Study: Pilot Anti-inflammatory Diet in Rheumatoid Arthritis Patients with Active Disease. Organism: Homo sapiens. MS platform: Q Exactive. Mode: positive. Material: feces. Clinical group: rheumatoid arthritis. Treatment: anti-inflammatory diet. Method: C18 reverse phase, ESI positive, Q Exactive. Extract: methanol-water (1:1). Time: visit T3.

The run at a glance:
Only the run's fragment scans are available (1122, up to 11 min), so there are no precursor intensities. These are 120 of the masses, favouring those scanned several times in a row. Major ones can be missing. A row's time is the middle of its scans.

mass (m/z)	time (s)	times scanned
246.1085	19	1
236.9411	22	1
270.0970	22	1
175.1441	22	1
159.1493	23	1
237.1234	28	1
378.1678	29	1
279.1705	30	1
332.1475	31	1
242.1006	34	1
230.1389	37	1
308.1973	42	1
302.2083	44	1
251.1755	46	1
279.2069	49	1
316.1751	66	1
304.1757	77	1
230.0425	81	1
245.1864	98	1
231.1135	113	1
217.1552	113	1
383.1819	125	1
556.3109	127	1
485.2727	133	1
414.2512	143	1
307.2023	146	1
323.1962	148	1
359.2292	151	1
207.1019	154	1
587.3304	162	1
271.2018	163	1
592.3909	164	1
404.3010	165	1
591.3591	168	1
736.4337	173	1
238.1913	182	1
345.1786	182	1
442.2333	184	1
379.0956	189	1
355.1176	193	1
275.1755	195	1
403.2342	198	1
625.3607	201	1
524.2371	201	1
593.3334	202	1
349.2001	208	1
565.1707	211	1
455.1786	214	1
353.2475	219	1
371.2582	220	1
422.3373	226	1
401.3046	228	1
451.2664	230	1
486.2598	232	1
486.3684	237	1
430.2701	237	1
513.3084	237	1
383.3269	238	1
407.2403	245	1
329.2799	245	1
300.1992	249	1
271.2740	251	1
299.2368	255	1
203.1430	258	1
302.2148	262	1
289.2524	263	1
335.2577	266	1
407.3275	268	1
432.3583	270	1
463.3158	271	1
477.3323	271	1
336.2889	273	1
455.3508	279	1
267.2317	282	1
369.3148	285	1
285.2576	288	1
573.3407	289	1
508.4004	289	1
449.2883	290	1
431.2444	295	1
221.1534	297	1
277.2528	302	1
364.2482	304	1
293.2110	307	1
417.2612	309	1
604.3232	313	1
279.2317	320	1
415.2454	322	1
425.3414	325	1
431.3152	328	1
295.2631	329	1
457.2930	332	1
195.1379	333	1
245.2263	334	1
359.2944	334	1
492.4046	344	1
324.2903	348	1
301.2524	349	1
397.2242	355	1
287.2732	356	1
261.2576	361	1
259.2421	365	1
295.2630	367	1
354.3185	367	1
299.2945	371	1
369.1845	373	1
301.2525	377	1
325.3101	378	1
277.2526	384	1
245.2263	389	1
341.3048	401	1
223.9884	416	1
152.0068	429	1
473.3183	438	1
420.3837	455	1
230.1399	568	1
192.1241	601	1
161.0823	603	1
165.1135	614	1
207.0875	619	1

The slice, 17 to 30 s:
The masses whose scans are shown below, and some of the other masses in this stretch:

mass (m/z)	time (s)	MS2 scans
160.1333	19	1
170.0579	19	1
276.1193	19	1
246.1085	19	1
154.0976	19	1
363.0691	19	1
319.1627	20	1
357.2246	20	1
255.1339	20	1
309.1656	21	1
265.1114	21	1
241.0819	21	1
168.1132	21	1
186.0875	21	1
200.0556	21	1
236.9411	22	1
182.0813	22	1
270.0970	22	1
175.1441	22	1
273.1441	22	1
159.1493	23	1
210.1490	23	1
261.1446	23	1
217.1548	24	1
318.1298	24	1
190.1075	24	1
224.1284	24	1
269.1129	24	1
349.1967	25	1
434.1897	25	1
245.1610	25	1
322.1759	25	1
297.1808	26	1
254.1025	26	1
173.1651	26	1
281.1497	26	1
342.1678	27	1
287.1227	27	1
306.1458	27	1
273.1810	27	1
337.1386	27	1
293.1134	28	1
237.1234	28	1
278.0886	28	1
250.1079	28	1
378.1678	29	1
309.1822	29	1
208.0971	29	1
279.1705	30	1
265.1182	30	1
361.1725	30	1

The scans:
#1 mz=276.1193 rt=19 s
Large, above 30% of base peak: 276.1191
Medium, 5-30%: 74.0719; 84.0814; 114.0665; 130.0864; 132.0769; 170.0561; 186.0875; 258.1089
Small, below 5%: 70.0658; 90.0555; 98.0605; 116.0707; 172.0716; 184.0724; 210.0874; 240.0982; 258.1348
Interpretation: The ion is C10H18N3O6+.
Peaks:
  276.1191 C10H18N3O6+ (precursor)
  258.1089 C10H16N3O5+ loss of H2O
  240.0982 C10H14N3O4+ loss of 2 H2O
  210.0874 C9H12N3O3+
  186.0875 C7H12N3O3+ loss of C3H6O3
  172.0716 C6H10N3O3+
  170.0561 C6H8N3O3+
  132.0769 C4H10N3O2+
  130.0864 C6H12NO2+
  114.0665 C4H8N3O+
  98.0605 C5H8NO+
  90.0555 C3H8NO2+
  84.0814 C5H10N+
  70.0658 C4H8N+

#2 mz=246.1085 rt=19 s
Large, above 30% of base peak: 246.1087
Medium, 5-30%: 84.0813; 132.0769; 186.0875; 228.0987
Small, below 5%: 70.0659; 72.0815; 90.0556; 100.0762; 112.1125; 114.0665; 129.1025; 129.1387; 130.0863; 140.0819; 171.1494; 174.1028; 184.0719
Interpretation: The ion is C9H16N3O5+.
Peaks:
  246.1087 C9H16N3O5+ (precursor)
  228.0987 C9H14N3O4+ loss of H2O
  186.0875 C7H12N3O3+ loss of C2H4O2
  184.0719 C7H10N3O3+ loss of C2H6O2
  140.0819 C6H10N3O+
  132.0769 C4H10N3O2+
  130.0863 C6H12NO2+
  129.1025 C6H13N2O+
  114.0665 C4H8N3O+
  112.1125 C7H14N+
  100.0762 C5H10NO+
  90.0556 C3H8NO2+
  84.0813 C5H10N+
  72.0815 C4H10N+
  70.0659 C4H8N+

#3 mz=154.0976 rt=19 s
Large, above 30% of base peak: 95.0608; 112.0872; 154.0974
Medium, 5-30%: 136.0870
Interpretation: The ion is C7H12N3O+.
Peaks:
  154.0974 C7H12N3O+ (precursor)
  136.0870 C7H10N3+ loss of H2O
  112.0872 C5H10N3+ loss of C2H2O
  95.0608 C5H7N2+ loss of C2H5NO

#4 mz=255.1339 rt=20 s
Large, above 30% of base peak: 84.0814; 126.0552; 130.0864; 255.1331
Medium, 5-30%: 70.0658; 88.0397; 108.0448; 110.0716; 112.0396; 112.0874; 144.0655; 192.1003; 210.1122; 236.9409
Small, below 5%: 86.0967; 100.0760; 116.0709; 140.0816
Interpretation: Likely formula C12H18N2O4 ([M+H]+, ion C12H19N2O4+). Likely class: Carboxylic acids and derivatives.
Peaks:
  255.1331 C12H19N2O4+ (precursor)
  210.1122 C11H16NO3+ loss of CH3NO
  144.0655 C6H10NO3+
  130.0864 C6H12NO2+
  126.0552 C6H8NO2+
  116.0709 C5H10NO2+
  112.0396 C5H6NO2+
  108.0448 C6H6NO+
  88.0397 C3H6NO2+
  84.0814 C5H10N+
  70.0658 C4H8N+

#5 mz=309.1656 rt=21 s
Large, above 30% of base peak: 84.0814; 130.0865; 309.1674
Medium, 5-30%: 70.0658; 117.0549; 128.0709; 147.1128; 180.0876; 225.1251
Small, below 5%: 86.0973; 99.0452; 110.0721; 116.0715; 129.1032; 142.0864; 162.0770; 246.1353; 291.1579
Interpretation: Likely formula C12H24N2O7 ([M+H]+, ion C12H25N2O7+). Likely class: Carboxylic acids and derivatives.
Peaks:
  309.1674 C12H25N2O7+ (precursor)
  180.0876 C6H14NO5+
  147.1128 C6H15N2O2+
  130.0865 C6H12NO2+
  129.1032 C6H13N2O+
  128.0709 C6H10NO2+
  117.0549 C5H9O3+
  116.0715 C5H10NO2+
  86.0973 C5H12N+
  84.0814 C5H10N+
  70.0658 C4H8N+

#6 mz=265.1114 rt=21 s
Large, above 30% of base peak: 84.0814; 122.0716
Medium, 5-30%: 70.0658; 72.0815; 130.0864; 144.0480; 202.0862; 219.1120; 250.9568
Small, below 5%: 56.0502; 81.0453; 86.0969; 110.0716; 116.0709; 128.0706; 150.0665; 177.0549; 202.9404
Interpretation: The ion is C12H17N4OS+.
Peaks:
  144.0480 C6H10NOS+
  122.0716 C6H8N3+
  110.0716 C5H8N3+
  84.0814 C5H10N+
  72.0815 C4H10N+
  70.0658 C4H8N+

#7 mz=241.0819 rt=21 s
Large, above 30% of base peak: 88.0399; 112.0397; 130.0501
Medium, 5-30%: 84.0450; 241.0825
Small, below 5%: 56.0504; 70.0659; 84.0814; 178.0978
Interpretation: Likely formula C10H12N2O5 ([M+H]+, ion C10H13N2O5+).
Peaks:
  241.0825 C10H13N2O5+ (precursor)
  130.0501 C5H8NO3+
  112.0397 C5H6NO2+
  88.0399 C3H6NO2+
  84.0450 C4H6NO+
Possible structures for C10H12N2O5 [M+H]+ (probability):
  2-acetamido-3-(3-hydroxy-4-oxo-1-pyridinyl)propanoic acid, CC(=O)NC(Cn1ccc(=O)c(O)c1)C(=O)O (in silico) 20%
  something else 80%

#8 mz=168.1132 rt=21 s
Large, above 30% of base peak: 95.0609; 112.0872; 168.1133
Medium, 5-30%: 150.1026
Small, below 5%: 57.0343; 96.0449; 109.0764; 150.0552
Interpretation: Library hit: CCC(=O)NCCc1c[nH]cn1; C8H13N3O; [M+H]+.
Peaks:
  168.1133 C8H14N3O+ (precursor)
  150.1026 C8H12N3+ loss of H2O
  112.0872 C5H10N3+ (piece *NCCc1c[nH]cn1)
  109.0764 C6H9N2+ loss of C2H5NO
  96.0449 C5H6NO+ loss of C3H8N2
  95.0609 C5H7N2+ (piece *CCc1c[nH]cn1)
  57.0343 C3H5O+

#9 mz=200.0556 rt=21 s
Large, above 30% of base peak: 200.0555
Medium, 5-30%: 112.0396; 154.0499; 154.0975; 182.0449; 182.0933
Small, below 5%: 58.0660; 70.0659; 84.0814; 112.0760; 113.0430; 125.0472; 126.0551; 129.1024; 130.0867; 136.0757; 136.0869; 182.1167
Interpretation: The ion is C8H10NO5+.
Peaks:
  200.0555 C8H10NO5+ (precursor)
  182.0449 C8H8NO4+ loss of H2O
  154.0499 C7H8NO3+ loss of CH2O2
  126.0551 C6H8NO2+ loss of C2H2O3
  125.0472 C6H7NO2+•
  112.0760 C6H10NO+ loss of C2O4
  112.0396 C5H6NO2+ loss of C3H4O3
  84.0814 C5H10N+
  70.0659 C4H8N+

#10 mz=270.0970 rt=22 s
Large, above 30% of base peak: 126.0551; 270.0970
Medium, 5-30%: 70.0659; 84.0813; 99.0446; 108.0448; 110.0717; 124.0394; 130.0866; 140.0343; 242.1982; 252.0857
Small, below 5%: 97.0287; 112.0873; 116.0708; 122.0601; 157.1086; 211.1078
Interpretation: Best ion formula, uncertain: C12H16NO6+.
Peaks:
  270.0970 C12H16NO6+ (precursor)
  140.0343 C6H6NO3+
  130.0866 C6H12NO2+
  126.0551 C6H8NO2+
  124.0394 C6H6NO2+
  122.0601 C7H8NO+
  116.0708 C5H10NO2+
  108.0448 C6H6NO+
  99.0446 C5H7O2+
  97.0287 C5H5O2+
  84.0813 C5H10N+
  70.0659 C4H8N+

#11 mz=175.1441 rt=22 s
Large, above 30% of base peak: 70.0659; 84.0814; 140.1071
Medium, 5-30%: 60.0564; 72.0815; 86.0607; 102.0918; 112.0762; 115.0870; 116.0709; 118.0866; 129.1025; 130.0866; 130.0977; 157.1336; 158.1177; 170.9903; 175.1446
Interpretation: The ion is C8H19N2O2+. Likely class: Carboxylic acids and derivatives.
Peaks:
  175.1446 C8H19N2O2+ (precursor)
  158.1177 C8H16NO2+ loss of NH3
  157.1336 C8H17N2O+ loss of H2O
  140.1071 C8H14NO+ loss of H2O + NH3
  130.0866 C6H12NO2+ loss of C2H7N
  129.1025 C6H13N2O+ loss of C2H6O
  118.0866 C5H12NO2+ loss of C3H7N
  116.0709 C5H10NO2+ loss of C3H9N
  115.0870 C5H11N2O+ loss of C3H8O
  112.0762 C6H10NO+
  102.0918 C5H12NO+ loss of C3H7NO
  86.0607 C4H8NO+ loss of C4H11NO
  84.0814 C5H10N+ loss of C3H9NO2
  72.0815 C4H10N+
  70.0659 C4H8N+

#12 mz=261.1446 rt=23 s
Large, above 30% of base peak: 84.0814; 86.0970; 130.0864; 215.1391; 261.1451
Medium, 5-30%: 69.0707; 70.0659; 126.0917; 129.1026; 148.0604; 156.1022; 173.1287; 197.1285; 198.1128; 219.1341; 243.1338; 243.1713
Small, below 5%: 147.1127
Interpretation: Likely formula C11H20N2O5 ([M+H]+, ion C11H21N2O5+).
Peaks:
  261.1451 C11H21N2O5+ (precursor)
  243.1338 C11H19N2O4+ loss of H2O
  219.1341 C9H19N2O4+ loss of C2H2O
  215.1391 C10H19N2O3+ loss of CH2O2
  198.1128 C10H16NO3+ loss of CH5NO2
  197.1285 C10H17N2O2+ loss of CH2O2 + H2O
  173.1287 C8H17N2O2+ loss of C3H4O3
  156.1022 C8H14NO2+
  148.0604 C5H10NO4+
  147.1127 C6H15N2O2+
  130.0864 C6H12NO2+
  129.1026 C6H13N2O+
  126.0917 C7H12NO+
  86.0970 C5H12N+
  84.0814 C5H10N+
  70.0659 C4H8N+
  69.0707 C5H9+
Possible structures for C11H20N2O5 [M+H]+ (probability):
  Isoleucylglutamate, CCC(C)C(N)C(=O)NC(CCC(=O)O)C(=O)O 16%
  Leu-Glu, CC(C)CC(N)C(=O)NC(CCC(=O)O)C(=O)O 8%
  something else 76%

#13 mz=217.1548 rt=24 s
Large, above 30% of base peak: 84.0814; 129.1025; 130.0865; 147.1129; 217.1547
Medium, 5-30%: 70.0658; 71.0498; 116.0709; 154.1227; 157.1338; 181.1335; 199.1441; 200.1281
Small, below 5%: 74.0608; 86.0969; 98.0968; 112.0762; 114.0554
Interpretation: Level 2: Lys-C4:0 | C10H20N2O3 | [M+H]+ | CCCC(=O)NC(CCCCN)C(=O)O Alternative with the same formula: C4:0 N-Acyl Lysine (CCCC(=O)NCCCCC(N)C(=O)O).
Peaks:
  217.1547 C10H21N2O3+ (precursor)
  200.1281 C10H18NO3+ loss of NH3
  199.1441 C10H19N2O2+ loss of H2O
  181.1335 C10H17N2O+ loss of 2 H2O
  154.1227 C9H16NO+ loss of CH5NO2
  147.1129 C6H15N2O2+ loss of C4H6O
  130.0865 C6H12NO2+ loss of C4H9NO
  129.1025 C6H13N2O+ loss of C4H8O2
  116.0709 C5H10NO2+
  112.0762 C6H10NO+
  86.0969 C5H12N+
  84.0814 C5H10N+
  74.0608 C3H8NO+
  71.0498 C4H7O+
  70.0658 C4H8N+

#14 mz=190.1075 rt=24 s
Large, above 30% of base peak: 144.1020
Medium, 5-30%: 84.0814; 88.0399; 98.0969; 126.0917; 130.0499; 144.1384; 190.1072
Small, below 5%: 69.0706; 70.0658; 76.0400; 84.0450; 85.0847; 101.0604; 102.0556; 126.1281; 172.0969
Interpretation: The ion is C8H16NO4+.
Peaks:
  190.1072 C8H16NO4+ (precursor)
  144.1020 C7H14NO2+ loss of CH2O2
  130.0499 C5H8NO3+ loss of C3H8O
  126.0917 C7H12NO+ loss of CH2O2 + H2O
  98.0969 C6H12N+ loss of C2H4O4
  88.0399 C3H6NO2+
  84.0814 C5H10N+

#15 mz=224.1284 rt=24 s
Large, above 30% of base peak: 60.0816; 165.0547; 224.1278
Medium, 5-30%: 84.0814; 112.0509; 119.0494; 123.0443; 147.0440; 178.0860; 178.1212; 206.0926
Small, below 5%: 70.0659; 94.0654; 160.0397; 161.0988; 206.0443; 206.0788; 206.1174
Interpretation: The ion is C12H18NO3+.
Peaks:
  224.1278 C12H18NO3+ (precursor)
  206.1174 C12H16NO2+ loss of H2O
  178.0860 C10H12NO2+ loss of C2H6O
  165.0547 C9H9O3+ loss of C3H9N
  147.0440 C9H7O2+
  123.0443 C7H7O2+
  119.0494 C8H7O+
  94.0654 C6H8N+
  84.0814 C5H10N+
  70.0659 C4H8N+
  60.0816 C3H10N+

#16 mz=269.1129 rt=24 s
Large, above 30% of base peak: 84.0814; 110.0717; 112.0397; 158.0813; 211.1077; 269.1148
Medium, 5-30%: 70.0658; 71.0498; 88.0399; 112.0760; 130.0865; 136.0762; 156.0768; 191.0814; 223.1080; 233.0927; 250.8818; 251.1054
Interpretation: Best ion formula, uncertain: C12H17N2O5+.
Peaks:
  269.1148 C12H17N2O5+ (precursor)
  233.0927 C12H13N2O3+ loss of 2 H2O
  223.1080 C11H15N2O3+ loss of CH2O2
  211.1077 C10H15N2O3+ loss of C2H2O2
  191.0814 C10H11N2O2+ loss of C2H6O3
  158.0813 C7H12NO3+
  136.0762 C8H10NO+
  130.0865 C6H12NO2+
  112.0760 C6H10NO+
  112.0397 C5H6NO2+
  88.0399 C3H6NO2+
  84.0814 C5H10N+
  71.0498 C4H7O+
  70.0658 C4H8N+

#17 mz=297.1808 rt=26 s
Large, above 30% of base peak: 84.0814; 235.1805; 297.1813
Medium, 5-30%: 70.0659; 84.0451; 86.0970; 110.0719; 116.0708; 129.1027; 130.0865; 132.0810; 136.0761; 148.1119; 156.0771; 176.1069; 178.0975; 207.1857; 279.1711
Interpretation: The ion is C15H25N2O4+.
Peaks:
  297.1813 C15H25N2O4+ (precursor)
  279.1711 C15H23N2O3+ loss of H2O
  235.1805 C14H23N2O+ loss of CH2O3
  207.1857 C13H23N2+ loss of C2H2O4
  176.1069 C11H14NO+
  148.1119 C10H14N+
  136.0761 C8H10NO+
  132.0810 C9H10N+
  130.0865 C6H12NO2+
  129.1027 C6H13N2O+
  116.0708 C5H10NO2+
  86.0970 C5H12N+
  84.0814 C5H10N+
  84.0451 C4H6NO+
  70.0659 C4H8N+

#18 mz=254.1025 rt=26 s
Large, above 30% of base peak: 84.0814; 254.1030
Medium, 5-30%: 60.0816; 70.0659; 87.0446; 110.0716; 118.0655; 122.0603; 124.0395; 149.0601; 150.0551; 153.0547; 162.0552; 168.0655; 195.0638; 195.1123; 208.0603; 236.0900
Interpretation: The ion is C12H16NO5+.
Peaks:
  254.1030 C12H16NO5+ (precursor)
  208.0603 C10H10NO4+ loss of C2H6O
  168.0655 C8H10NO3+ loss of C4H6O2
  162.0552 C9H8NO2+ loss of C3H8O3
  153.0547 C8H9O3+
  150.0551 C8H8NO2+
  149.0601 C9H9O2+
  124.0395 C6H6NO2+
  122.0603 C7H8NO+
  118.0655 C8H8N+
  87.0446 C4H7O2+
  84.0814 C5H10N+
  70.0659 C4H8N+
  60.0816 C3H10N+

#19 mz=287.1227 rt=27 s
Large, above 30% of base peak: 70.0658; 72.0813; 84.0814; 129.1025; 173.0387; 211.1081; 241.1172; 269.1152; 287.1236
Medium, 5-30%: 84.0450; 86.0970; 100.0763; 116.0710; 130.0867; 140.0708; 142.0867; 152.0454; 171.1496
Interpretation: Best ion formula, uncertain: C12H19N2O6+.
Peaks:
  287.1236 C12H19N2O6+ (precursor)
  211.1081 C10H15N2O3+ loss of C2H4O3
  171.1496 C9H19N2O+
  142.0867 C7H12NO2+
  140.0708 C7H10NO2+
  130.0867 C6H12NO2+
  129.1025 C6H13N2O+
  116.0710 C5H10NO2+
  100.0763 C5H10NO+
  86.0970 C5H12N+
  84.0814 C5H10N+
  84.0450 C4H6NO+
  72.0813 C4H10N+
  70.0658 C4H8N+

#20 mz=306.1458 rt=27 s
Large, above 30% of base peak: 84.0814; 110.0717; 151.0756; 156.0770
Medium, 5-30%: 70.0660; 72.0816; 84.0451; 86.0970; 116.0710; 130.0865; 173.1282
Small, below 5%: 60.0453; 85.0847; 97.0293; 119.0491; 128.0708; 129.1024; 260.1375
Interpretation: Likely formula C15H19N3O4 ([M+H]+, ion C15H20N3O4+).
Peaks:
  156.0770 C6H10N3O2+
  151.0756 C9H11O2+
  130.0865 C6H12NO2+
  116.0710 C5H10NO2+
  110.0717 C5H8N3+
  86.0970 C5H12N+
  84.0814 C5H10N+
  84.0451 C4H6NO+
  72.0816 C4H10N+
  70.0660 C4H8N+
Possible structures for C15H19N3O4 [M+H]+ (probability):
  COc1cc(C(C)NC(Cc2cnc[nH]2)C(=O)O)ccc1O (in silico) 16%
  something else 84%

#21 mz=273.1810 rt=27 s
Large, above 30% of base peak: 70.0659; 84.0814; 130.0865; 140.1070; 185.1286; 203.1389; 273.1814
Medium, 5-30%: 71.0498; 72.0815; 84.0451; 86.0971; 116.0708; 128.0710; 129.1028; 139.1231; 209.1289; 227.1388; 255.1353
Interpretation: Likely formula C13H24N2O4 ([M+H]+, ion C13H25N2O4+).
Peaks:
  273.1814 C13H25N2O4+ (precursor)
  227.1388 C11H19N2O3+ loss of C2H6O
  209.1289 C11H17N2O2+
  203.1389 C9H19N2O3+ loss of C4H6O
  185.1286 C9H17N2O2+ loss of C4H8O2
  140.1070 C8H14NO+
  139.1231 C8H15N2+
  130.0865 C6H12NO2+
  129.1028 C6H13N2O+
  128.0710 C6H10NO2+
  116.0708 C5H10NO2+
  86.0971 C5H12N+
  84.0814 C5H10N+
  84.0451 C4H6NO+
  72.0815 C4H10N+
  71.0498 C4H7O+
  70.0659 C4H8N+
Possible structures for C13H24N2O4 [M+H]+ (probability):
  CCCC(=O)NC(CCCCNC(=O)CC)C(=O)O (in silico) 10%
  CCCC(=O)NCCCCC(NC(=O)CC)C(=O)O (in silico) 5%
  something else 85%

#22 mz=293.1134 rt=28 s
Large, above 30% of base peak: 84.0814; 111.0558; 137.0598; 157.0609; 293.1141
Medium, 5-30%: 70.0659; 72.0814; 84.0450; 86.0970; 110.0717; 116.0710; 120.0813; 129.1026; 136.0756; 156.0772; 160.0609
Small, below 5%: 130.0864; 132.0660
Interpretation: The ion is C14H17N2O5+.
Peaks:
  293.1141 C14H17N2O5+ (precursor)
  160.0609 C6H10NO4+
  157.0609 C6H9N2O3+
  137.0598 C8H9O2+
  136.0756 C8H10NO+
  132.0660 C5H10NO3+
  130.0864 C6H12NO2+
  129.1026 C6H13N2O+
  120.0813 C8H10N+
  116.0710 C5H10NO2+
  111.0558 C5H7N2O+
  86.0970 C5H12N+
  84.0814 C5H10N+
  84.0450 C4H6NO+
  72.0814 C4H10N+
  70.0659 C4H8N+

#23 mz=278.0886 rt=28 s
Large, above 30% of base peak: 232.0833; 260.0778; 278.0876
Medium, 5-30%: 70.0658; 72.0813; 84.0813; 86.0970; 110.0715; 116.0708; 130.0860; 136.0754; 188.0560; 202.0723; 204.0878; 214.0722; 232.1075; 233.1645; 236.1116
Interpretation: Level 4: C11H11N5O4 | [M+H]+.
Peaks:
  278.0876 C11H12N5O4+ (precursor)
  260.0778 C11H10N5O3+ loss of H2O
  232.0833 C10H10N5O2+ loss of CH2O2
  214.0722 C10H8N5O+ loss of CH2O2 + H2O
  204.0878 C9H10N5O+ loss of C2H2O3
  202.0723 C9H8N5O+ loss of C2H4O3
  136.0754 C8H10NO+
  110.0715 C5H8N3+
  70.0658 C4H8N+

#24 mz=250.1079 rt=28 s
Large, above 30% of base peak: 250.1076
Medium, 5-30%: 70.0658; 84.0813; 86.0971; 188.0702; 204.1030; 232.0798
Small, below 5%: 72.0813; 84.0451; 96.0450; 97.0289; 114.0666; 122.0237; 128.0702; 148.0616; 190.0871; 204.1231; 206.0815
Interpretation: Best ion formula, uncertain: C13H16NO4+.
Peaks:
  250.1076 C13H16NO4+ (precursor)
  206.0815 C11H12NO3+ loss of C2H4O
  204.1030 C12H14NO2+ loss of CH2O2
  190.0871 C11H12NO2+ loss of C2H4O2
  188.0702 C11H10NO2+ loss of C2H6O2
  148.0616 C5H10NO4+
  128.0702 C6H10NO2+
  122.0237 C6H4NO2+
  97.0289 C5H5O2+
  96.0450 C5H6NO+
  86.0971 C5H12N+
  84.0813 C5H10N+
  84.0451 C4H6NO+
  72.0813 C4H10N+
  70.0658 C4H8N+

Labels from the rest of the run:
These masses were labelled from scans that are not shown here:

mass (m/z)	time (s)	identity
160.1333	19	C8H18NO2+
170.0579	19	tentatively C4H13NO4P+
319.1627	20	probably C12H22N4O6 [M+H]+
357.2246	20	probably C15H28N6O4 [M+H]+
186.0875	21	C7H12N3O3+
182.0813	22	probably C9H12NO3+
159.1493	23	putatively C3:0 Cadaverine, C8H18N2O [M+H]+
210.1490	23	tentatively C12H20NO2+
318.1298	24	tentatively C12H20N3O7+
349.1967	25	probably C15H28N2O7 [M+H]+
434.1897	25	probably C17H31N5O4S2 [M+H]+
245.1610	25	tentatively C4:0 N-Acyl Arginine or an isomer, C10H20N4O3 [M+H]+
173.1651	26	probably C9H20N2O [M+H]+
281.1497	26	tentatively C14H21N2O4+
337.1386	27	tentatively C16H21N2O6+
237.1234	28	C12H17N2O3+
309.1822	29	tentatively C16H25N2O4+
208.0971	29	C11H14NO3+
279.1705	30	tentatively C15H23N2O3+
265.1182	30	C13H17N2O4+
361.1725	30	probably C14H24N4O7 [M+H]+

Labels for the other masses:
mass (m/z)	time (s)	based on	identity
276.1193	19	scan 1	C10H18N3O6+
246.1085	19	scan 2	C9H16N3O5+
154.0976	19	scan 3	C7H12N3O+
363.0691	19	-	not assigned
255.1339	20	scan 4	probably C12H18N2O4 [M+H]+
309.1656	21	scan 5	probably C12H24N2O7 [M+H]+
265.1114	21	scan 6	C12H17N4OS+
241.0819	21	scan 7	probably C10H12N2O5 [M+H]+
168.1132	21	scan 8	putatively CCC(=O)NCCc1c[nH]cn1, C8H13N3O [M+H]+
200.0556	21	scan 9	C8H10NO5+
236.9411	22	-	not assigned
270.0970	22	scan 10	tentatively C12H16NO6+
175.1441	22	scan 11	C8H19N2O2+
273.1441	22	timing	probably [M+H-2H2O]+ of the molecule that gives 309.1656 (C12H24N2O7)
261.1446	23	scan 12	probably C11H20N2O5 [M+H]+
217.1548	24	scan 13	putatively Lys-C4:0 or an isomer, C10H20N2O3 [M+H]+
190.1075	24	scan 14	C8H16NO4+
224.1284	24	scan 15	C12H18NO3+
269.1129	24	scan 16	tentatively C12H17N2O5+
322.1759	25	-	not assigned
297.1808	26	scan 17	C15H25N2O4+
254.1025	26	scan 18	C12H16NO5+
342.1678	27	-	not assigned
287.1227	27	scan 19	tentatively C12H19N2O6+
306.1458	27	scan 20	probably C15H19N3O4 [M+H]+
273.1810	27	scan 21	probably C13H24N2O4 [M+H]+
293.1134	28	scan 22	C14H17N2O5+
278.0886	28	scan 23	probably C11H11N5O4 [M+H]+
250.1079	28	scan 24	tentatively C13H16NO4+
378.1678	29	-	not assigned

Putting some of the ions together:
- At 21 s, 2 masses probably come from one molecule, C12H24N2O7: 309.1656 [M+H]+ and 273.1441 [M+H-2H2O]+.